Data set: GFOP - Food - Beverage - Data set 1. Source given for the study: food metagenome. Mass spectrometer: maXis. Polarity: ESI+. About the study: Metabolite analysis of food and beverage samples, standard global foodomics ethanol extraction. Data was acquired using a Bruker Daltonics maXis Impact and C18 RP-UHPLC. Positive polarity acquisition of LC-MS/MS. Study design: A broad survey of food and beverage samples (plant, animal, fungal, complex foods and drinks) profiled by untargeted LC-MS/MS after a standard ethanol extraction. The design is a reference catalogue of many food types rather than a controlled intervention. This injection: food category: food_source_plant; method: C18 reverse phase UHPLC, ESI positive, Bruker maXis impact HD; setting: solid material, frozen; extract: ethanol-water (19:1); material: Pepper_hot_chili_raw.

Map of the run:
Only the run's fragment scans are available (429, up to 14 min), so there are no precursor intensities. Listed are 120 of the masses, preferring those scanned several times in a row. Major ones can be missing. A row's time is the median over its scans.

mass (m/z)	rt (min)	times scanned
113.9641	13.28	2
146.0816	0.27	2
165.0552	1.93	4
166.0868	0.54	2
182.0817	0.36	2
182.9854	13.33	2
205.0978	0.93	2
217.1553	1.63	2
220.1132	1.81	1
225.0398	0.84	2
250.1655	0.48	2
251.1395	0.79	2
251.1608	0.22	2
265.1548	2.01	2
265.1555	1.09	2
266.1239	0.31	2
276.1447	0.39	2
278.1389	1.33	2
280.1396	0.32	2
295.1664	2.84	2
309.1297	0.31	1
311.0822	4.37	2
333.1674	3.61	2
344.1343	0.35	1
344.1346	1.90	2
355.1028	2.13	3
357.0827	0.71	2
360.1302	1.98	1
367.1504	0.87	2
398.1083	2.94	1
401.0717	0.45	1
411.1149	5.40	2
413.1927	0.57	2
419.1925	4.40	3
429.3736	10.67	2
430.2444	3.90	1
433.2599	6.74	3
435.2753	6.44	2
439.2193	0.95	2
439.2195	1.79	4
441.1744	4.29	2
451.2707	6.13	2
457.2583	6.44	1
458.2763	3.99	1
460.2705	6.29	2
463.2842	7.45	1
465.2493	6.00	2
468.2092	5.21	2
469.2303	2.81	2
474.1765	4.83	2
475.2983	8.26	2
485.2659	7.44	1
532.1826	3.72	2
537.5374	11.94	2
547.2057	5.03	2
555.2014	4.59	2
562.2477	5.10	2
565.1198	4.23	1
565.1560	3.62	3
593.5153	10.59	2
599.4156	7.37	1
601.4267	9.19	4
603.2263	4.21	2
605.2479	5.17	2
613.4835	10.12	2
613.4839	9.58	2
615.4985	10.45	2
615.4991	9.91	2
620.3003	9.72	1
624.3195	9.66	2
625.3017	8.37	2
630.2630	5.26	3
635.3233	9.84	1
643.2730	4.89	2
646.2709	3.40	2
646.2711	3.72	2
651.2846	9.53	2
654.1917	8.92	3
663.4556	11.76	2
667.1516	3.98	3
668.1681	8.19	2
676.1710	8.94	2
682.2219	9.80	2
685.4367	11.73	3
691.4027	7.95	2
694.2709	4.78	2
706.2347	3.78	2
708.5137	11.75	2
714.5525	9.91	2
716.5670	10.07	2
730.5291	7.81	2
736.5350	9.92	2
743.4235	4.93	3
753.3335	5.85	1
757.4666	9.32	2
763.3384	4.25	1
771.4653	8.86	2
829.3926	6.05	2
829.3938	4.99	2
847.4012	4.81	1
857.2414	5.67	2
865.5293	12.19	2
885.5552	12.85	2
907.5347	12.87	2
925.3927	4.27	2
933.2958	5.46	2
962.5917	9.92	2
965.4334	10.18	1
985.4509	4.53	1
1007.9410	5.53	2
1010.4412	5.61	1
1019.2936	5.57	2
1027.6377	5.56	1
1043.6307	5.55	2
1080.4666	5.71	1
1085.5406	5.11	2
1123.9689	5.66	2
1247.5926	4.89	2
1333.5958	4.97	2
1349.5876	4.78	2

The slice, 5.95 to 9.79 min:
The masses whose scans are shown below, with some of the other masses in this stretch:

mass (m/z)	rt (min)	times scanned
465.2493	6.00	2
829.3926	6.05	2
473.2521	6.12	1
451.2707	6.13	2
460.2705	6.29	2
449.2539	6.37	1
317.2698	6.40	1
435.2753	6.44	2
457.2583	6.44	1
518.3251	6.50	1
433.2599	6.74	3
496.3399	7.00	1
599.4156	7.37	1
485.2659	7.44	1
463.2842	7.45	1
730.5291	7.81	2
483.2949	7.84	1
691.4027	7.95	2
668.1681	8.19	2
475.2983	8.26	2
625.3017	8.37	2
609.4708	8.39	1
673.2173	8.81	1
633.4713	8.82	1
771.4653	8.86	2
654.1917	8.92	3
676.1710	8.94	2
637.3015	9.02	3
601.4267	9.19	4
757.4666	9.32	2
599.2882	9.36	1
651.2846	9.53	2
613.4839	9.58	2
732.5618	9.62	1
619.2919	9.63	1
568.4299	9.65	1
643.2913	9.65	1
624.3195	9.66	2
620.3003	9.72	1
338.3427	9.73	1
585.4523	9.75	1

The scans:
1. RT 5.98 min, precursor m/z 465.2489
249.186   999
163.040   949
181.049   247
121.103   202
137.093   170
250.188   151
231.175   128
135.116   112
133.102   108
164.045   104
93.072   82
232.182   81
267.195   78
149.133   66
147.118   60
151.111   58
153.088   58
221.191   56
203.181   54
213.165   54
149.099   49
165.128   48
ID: Tentative composition C25H37O8+. Estimated probability 0.85.
Peak formulas, by exact mass: 249.186 C16H25O2+; 231.175 C16H23O+; 221.191 C15H25O+; 213.165 C16H21+; 181.049 C9H9O4+; 165.128 C11H17O+; 163.040 C9H7O3+; 149.133 C11H17+; 147.118 C11H15+; 133.102 C10H13+

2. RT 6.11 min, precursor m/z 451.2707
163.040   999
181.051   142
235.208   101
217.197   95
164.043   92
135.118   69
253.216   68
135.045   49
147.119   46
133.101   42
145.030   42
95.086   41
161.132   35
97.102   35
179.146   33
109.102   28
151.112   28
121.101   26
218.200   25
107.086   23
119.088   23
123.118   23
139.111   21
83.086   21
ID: Likely formula C25H38O7 ([M+H]+, ion C25H39O7+). Estimated probability 0.98.
Peak formulas, by exact mass: 253.216 C16H29O2+; 181.051 C9H9O4+; 163.040 C9H7O3+; 145.030 C9H5O2+; 135.118 C10H15+; 135.045 C8H7O2+; 133.101 C10H13+; 95.086 C7H11+
Candidates for C25H38O7 [M+H]+, with the chance of each: 11% O=C(O)CCCCCCCCC(CCCCCCO)OC(=O)C=Cc1ccc(O)c(O)c1 (in silico); 89% none of these

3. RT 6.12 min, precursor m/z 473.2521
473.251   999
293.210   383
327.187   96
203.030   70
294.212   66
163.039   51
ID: Comes out with scan 2, and together they fit one molecule, C25H38O7, as [M+H]+ there and [M+Na]+ here. So this ion is probably C25H38NaO7+.
Peak formulas, by exact mass: 473.251 precursor; 293.210 C16H30NaO3+; 163.039 C9H7O3+

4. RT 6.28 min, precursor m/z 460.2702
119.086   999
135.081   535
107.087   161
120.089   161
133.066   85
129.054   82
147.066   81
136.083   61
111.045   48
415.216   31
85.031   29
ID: Low-mass fragments fit 135.081 C9H11O+, 119.086 C9H11+. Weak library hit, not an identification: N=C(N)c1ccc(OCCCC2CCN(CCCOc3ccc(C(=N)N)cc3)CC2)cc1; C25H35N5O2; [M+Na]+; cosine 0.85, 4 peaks.

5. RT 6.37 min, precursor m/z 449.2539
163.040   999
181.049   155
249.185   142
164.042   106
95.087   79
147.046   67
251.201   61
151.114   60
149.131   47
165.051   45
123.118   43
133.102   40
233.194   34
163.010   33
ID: Likely formula C25H36O7 ([M+H]+, ion C25H37O7+). This scan alone may not settle the call. Estimated probability 0.79.
Peak formulas, by exact mass: 251.201 C16H27O2+; 249.185 C16H25O2+; 163.040 C9H7O3+; 133.102 C10H13+; 123.118 C9H15+

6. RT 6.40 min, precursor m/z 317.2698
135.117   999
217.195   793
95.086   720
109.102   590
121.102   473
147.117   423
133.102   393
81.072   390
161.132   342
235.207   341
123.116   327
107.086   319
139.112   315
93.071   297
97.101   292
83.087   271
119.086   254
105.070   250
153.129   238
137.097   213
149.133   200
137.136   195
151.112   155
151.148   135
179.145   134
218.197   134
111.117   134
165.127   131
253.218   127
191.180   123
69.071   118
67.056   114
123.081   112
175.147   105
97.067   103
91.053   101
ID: Likely formula C18H36O4 ([M+H]+, ion C18H37O4+). Estimated probability 0.98. Class: Fatty Acyls.
Peak formulas, by exact mass: 235.207 C16H27O+; 217.195 C16H25+; 161.132 C12H17+; 151.112 C10H15O+; 149.133 C11H17+; 147.117 C11H15+; 139.112 C9H15O+; 137.097 C9H13O+; 135.117 C10H15+; 133.102 C10H13+; 123.116 C9H15+; 123.081 C8H11O+; 121.102 C9H13+; 119.086 C9H11+; 111.117 C8H15+; 109.102 C8H13+; 107.086 C8H11+; 105.070 C8H9+; 97.101 C7H13+; 95.086 C7H11+

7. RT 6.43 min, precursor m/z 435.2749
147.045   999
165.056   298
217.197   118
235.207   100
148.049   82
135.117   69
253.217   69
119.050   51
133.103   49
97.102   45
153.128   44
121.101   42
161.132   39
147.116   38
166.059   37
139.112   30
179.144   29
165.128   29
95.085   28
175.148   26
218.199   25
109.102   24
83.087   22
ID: Likely formula C25H38O6 ([M+H]+, ion C25H39O6+). Estimated probability 0.99.
Peak formulas, by exact mass: 253.217 C16H29O2+; 235.207 C16H27O+; 217.197 C16H25+; 165.056 C9H9O3+; 153.128 C10H17O+; 147.045 C9H7O2+; 135.117 C10H15+; 121.101 C9H13+; 119.050 C8H7O+; 97.102 C7H13+

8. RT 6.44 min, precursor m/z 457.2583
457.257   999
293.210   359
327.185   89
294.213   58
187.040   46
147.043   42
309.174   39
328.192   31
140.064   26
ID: Elutes with scan 7, and together they fit one molecule, C25H38O6, as [M+H]+ there and [M+Na]+ here. The ion is then C25H38NaO6+.
Peak formulas, by exact mass: 457.257 precursor; 293.210 C16H30NaO3+; 187.040 C11H7O3+; 147.043 C7H8NaO2+

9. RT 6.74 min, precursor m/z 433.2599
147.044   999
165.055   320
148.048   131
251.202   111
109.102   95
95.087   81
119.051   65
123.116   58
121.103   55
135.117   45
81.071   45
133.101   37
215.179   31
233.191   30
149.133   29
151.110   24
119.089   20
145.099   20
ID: Likely formula C25H36O6 ([M+H]+, ion C25H37O6+). Estimated probability 0.87.
Peak formulas, by exact mass: 251.202 C16H27O2+; 165.055 C9H9O3+; 147.044 C9H7O2+; 135.117 C10H15+; 109.102 C8H13+; 95.087 C7H11+; 81.071 C6H9+

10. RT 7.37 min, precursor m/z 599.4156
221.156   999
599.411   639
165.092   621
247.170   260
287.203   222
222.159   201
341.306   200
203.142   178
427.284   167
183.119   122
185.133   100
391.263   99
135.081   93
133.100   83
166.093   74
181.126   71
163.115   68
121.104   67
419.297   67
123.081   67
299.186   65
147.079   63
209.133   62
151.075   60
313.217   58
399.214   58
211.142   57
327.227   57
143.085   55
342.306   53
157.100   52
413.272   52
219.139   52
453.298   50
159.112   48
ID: Low-mass fragments fit 143.085 C11H11+, 123.081 C8H11O+.

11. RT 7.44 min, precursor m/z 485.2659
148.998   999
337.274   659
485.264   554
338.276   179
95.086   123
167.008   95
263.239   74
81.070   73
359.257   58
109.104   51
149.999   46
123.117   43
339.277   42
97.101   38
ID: Tentatively CCCCCC=CCC=CCCCCCCCC(=O)OCC(O)COP(=O)(O)OCC or a related isomer (C23H43O7P, [M+Na]+). Estimated probability 0.52. Class: Glycerophospholipids.
Peak formulas, by exact mass: 485.264 precursor; 359.257 C21H36NaO3+; 263.239 C18H31O+; 167.008 C2H9NaO5P+; 148.998 C2H7NaO4P+; 123.117 C9H15+; 95.086 C7H11+; 81.070 C6H9+
Candidates for C23H43O7P [M+Na]+, with the chance of each: 35% CCCCCC=CCC=CCCCCCCCC(=O)OCC(O)COP(=O)(O)OCC; 7% CCCCCC=CCC=CCCCCCCCC(=O)OCC(O)COP(=O)(OC)OC (in silico); 58% none of these

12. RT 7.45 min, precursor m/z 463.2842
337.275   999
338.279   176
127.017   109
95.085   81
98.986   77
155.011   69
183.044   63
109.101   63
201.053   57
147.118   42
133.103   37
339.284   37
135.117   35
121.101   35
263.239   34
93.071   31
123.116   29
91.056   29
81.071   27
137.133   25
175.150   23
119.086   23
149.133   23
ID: Elutes with scan 11, and together they fit one molecule, C23H43O7P, as [M+Na]+ there and [M+H]+ here. Tentatively CCCCCC=CCC=CCCCCCCCC(=O)OCC(O)COP(=O)(O)OCC or a related isomer (C23H43O7P, [M+H]+). Estimated probability 0.53. Class: Glycerophospholipids.
Peak formulas, by exact mass: 337.275 C21H37O3+; 201.053 C5H14O6P+; 183.044 C12H7O2+; 155.011 C3H8O5P+; 109.101 C8H13+; 95.085 C7H11+
Candidates for C23H43O7P [M+H]+, with the chance of each: 41% CCCCCC=CCC=CCCCCCCCC(=O)OCC(O)COP(=O)(O)OCC; 5% CCCCCC=CCC=CCCCCCCCC(=O)OC(CO)COP(=O)(O)OCC (in silico); 54% none of these

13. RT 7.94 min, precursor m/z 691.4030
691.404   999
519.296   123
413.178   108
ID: Tentative composition C36H60NaO11+. Estimated probability 0.76.
Peak formulas, by exact mass: 691.404 precursor; 413.178 C18H30NaO9+

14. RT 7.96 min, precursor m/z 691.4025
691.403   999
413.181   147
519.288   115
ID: Tentative composition C36H60NaO11+. This scan alone may not settle the call. Estimated probability 0.75.

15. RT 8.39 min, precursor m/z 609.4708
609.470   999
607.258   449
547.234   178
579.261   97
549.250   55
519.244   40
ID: Tentative composition C34H66NaO7+. This ion alone may not settle the call.

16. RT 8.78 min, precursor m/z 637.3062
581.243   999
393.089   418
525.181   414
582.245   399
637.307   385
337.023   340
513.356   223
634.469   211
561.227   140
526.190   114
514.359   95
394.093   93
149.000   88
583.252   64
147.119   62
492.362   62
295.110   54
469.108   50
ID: Tentative composition C33H51O8P2+. Estimated probability 0.58.
Peak formulas, by exact mass: 637.307 precursor; 581.243 C29H43O8P2+ loss of C4H8; 526.190 C25H36O8P2+•; 525.181 C25H35O8P2+; 393.089 C15H23O8P2+; 337.023 C11H15O8P2+; 295.110 C15H20O4P+; 149.000 C4H6O4P+
Candidates for C33H50O8P2 [M+H]+, with the chance of each: 47% CC(C)(C)c1ccc(OP2(=O)OCC3(CO2)COP(=O)(Oc2ccc(C(C)(C)C)cc2C(C)(C)C)OC3)c(C(C)(C)C)c1; 53% none of these

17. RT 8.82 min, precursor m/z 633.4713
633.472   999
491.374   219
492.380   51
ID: Likely formula C36H66O7 ([M+Na]+, ion C36H66NaO7+). Estimated probability 0.88. Class: Fatty Acyls. This scan alone may not settle the call.
Candidates for C36H66O7 [M+Na]+, with the chance of each: 7% CCCCCCC(O)CC=CCCCCCCCC(=O)OOOC(=O)CCCCCCCC=CCC(O)CCCCCC; 6% CCCCCC=CCC(O)C(O)CCCCCCCC(=O)OOC(=O)CCCCCCCC=CCC(O)CCCCCC (in silico); 87% none of these

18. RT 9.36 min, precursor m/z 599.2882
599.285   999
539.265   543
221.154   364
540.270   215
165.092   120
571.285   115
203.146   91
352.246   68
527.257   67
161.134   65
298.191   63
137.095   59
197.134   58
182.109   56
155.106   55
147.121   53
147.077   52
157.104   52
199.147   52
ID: Losses from the precursor: C2H4O2 to 539.265. Low-mass fragments fit 165.092 C10H13O2+, 147.077 C5H11N2O3+.

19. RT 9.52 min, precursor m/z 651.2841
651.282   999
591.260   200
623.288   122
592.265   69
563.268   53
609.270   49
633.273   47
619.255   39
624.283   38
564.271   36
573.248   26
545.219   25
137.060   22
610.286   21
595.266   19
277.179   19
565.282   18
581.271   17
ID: Losses from the precursor: H2O to 633.273, CO to 623.288.

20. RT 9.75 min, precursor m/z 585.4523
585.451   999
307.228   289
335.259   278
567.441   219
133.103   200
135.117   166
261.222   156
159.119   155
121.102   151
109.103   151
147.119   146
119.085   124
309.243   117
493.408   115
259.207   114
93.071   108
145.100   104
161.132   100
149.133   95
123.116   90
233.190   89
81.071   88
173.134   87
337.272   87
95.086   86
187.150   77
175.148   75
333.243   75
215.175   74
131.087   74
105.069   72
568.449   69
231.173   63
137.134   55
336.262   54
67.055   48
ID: Tentative composition C37H61O5+.
Peak formulas, by exact mass: 585.451 precursor; 568.449 C37H60O4+•; 567.441 C37H59O4+ loss of H2O; 335.259 C21H35O3+; 333.243 C21H33O3+; 309.243 C19H33O3+; 307.228 C19H31O3+; 261.222 C18H29O+; 259.207 C18H27O+; 233.190 C16H25O+; 187.150 C14H19+; 175.148 C13H19+; 149.133 C11H17+; 135.117 C10H15+; 133.103 C10H13+; 131.087 C10H11+; 121.102 C9H13+; 119.085 C9H11+; 105.069 C8H9+; 95.086 C7H11+; 67.055 C5H7+

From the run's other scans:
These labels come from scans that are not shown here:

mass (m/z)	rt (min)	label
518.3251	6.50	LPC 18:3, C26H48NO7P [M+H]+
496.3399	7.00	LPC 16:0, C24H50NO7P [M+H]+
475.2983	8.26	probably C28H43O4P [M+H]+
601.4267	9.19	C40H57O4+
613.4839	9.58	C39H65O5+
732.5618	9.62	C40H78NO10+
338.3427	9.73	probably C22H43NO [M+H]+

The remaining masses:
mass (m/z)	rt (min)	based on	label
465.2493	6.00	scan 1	tentatively C25H37O8+
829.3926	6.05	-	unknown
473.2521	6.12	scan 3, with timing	probably [M+Na]+ of the molecule that gives 451.2707 (C25H38O7)
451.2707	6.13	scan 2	probably C25H38O7 [M+H]+
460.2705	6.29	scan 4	unknown
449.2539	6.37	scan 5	probably C25H36O7 [M+H]+
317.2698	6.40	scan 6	probably C18H36O4 [M+H]+
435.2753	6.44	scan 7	probably C25H38O6 [M+H]+
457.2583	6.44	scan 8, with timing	probably [M+Na]+ of the molecule that gives 435.2753 (C25H38O6)
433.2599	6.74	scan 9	probably C25H36O6 [M+H]+
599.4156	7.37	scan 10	unknown
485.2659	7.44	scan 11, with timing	probably [M+Na]+ of the molecule that gives 463.2842 (tentatively CCCCCC=CCC=CCCCCCCCC(=O)OCC(O)COP(=O)(O)OCC or an isomer)
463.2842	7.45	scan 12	tentatively CCCCCC=CCC=CCCCCCCCC(=O)OCC(O)COP(=O)(O)OCC or an isomer, C23H43O7P [M+H]+
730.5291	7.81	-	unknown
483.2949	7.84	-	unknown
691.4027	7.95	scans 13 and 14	tentatively C36H60NaO11+
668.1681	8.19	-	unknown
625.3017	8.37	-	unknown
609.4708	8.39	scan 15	tentatively C34H66NaO7+
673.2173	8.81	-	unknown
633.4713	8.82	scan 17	probably C36H66O7 [M+Na]+
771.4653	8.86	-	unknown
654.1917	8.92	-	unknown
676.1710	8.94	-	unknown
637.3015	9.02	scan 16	tentatively C33H51O8P2+
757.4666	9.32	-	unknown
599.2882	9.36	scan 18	unknown
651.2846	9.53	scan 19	unknown
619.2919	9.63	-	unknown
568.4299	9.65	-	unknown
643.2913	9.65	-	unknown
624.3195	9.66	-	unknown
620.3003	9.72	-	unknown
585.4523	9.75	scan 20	tentatively C37H61O5+

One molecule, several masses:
- At 6.13 min, 2 masses probably come from one molecule, C25H38O7: 451.2707 [M+H]+ and 473.2521 [M+Na]+.
- At 6.44 min, 2 masses probably come from one molecule, C25H38O6: 435.2753 [M+H]+ and 457.2583 [M+Na]+.
- At 7.45 min, 2 masses probably come from one molecule, tentatively CCCCCC=CCC=CCCCCCCCC(=O)OCC(O)COP(=O)(O)OCC or an isomer (C23H43O7P): 463.2842 [M+H]+ and 485.2659 [M+Na]+.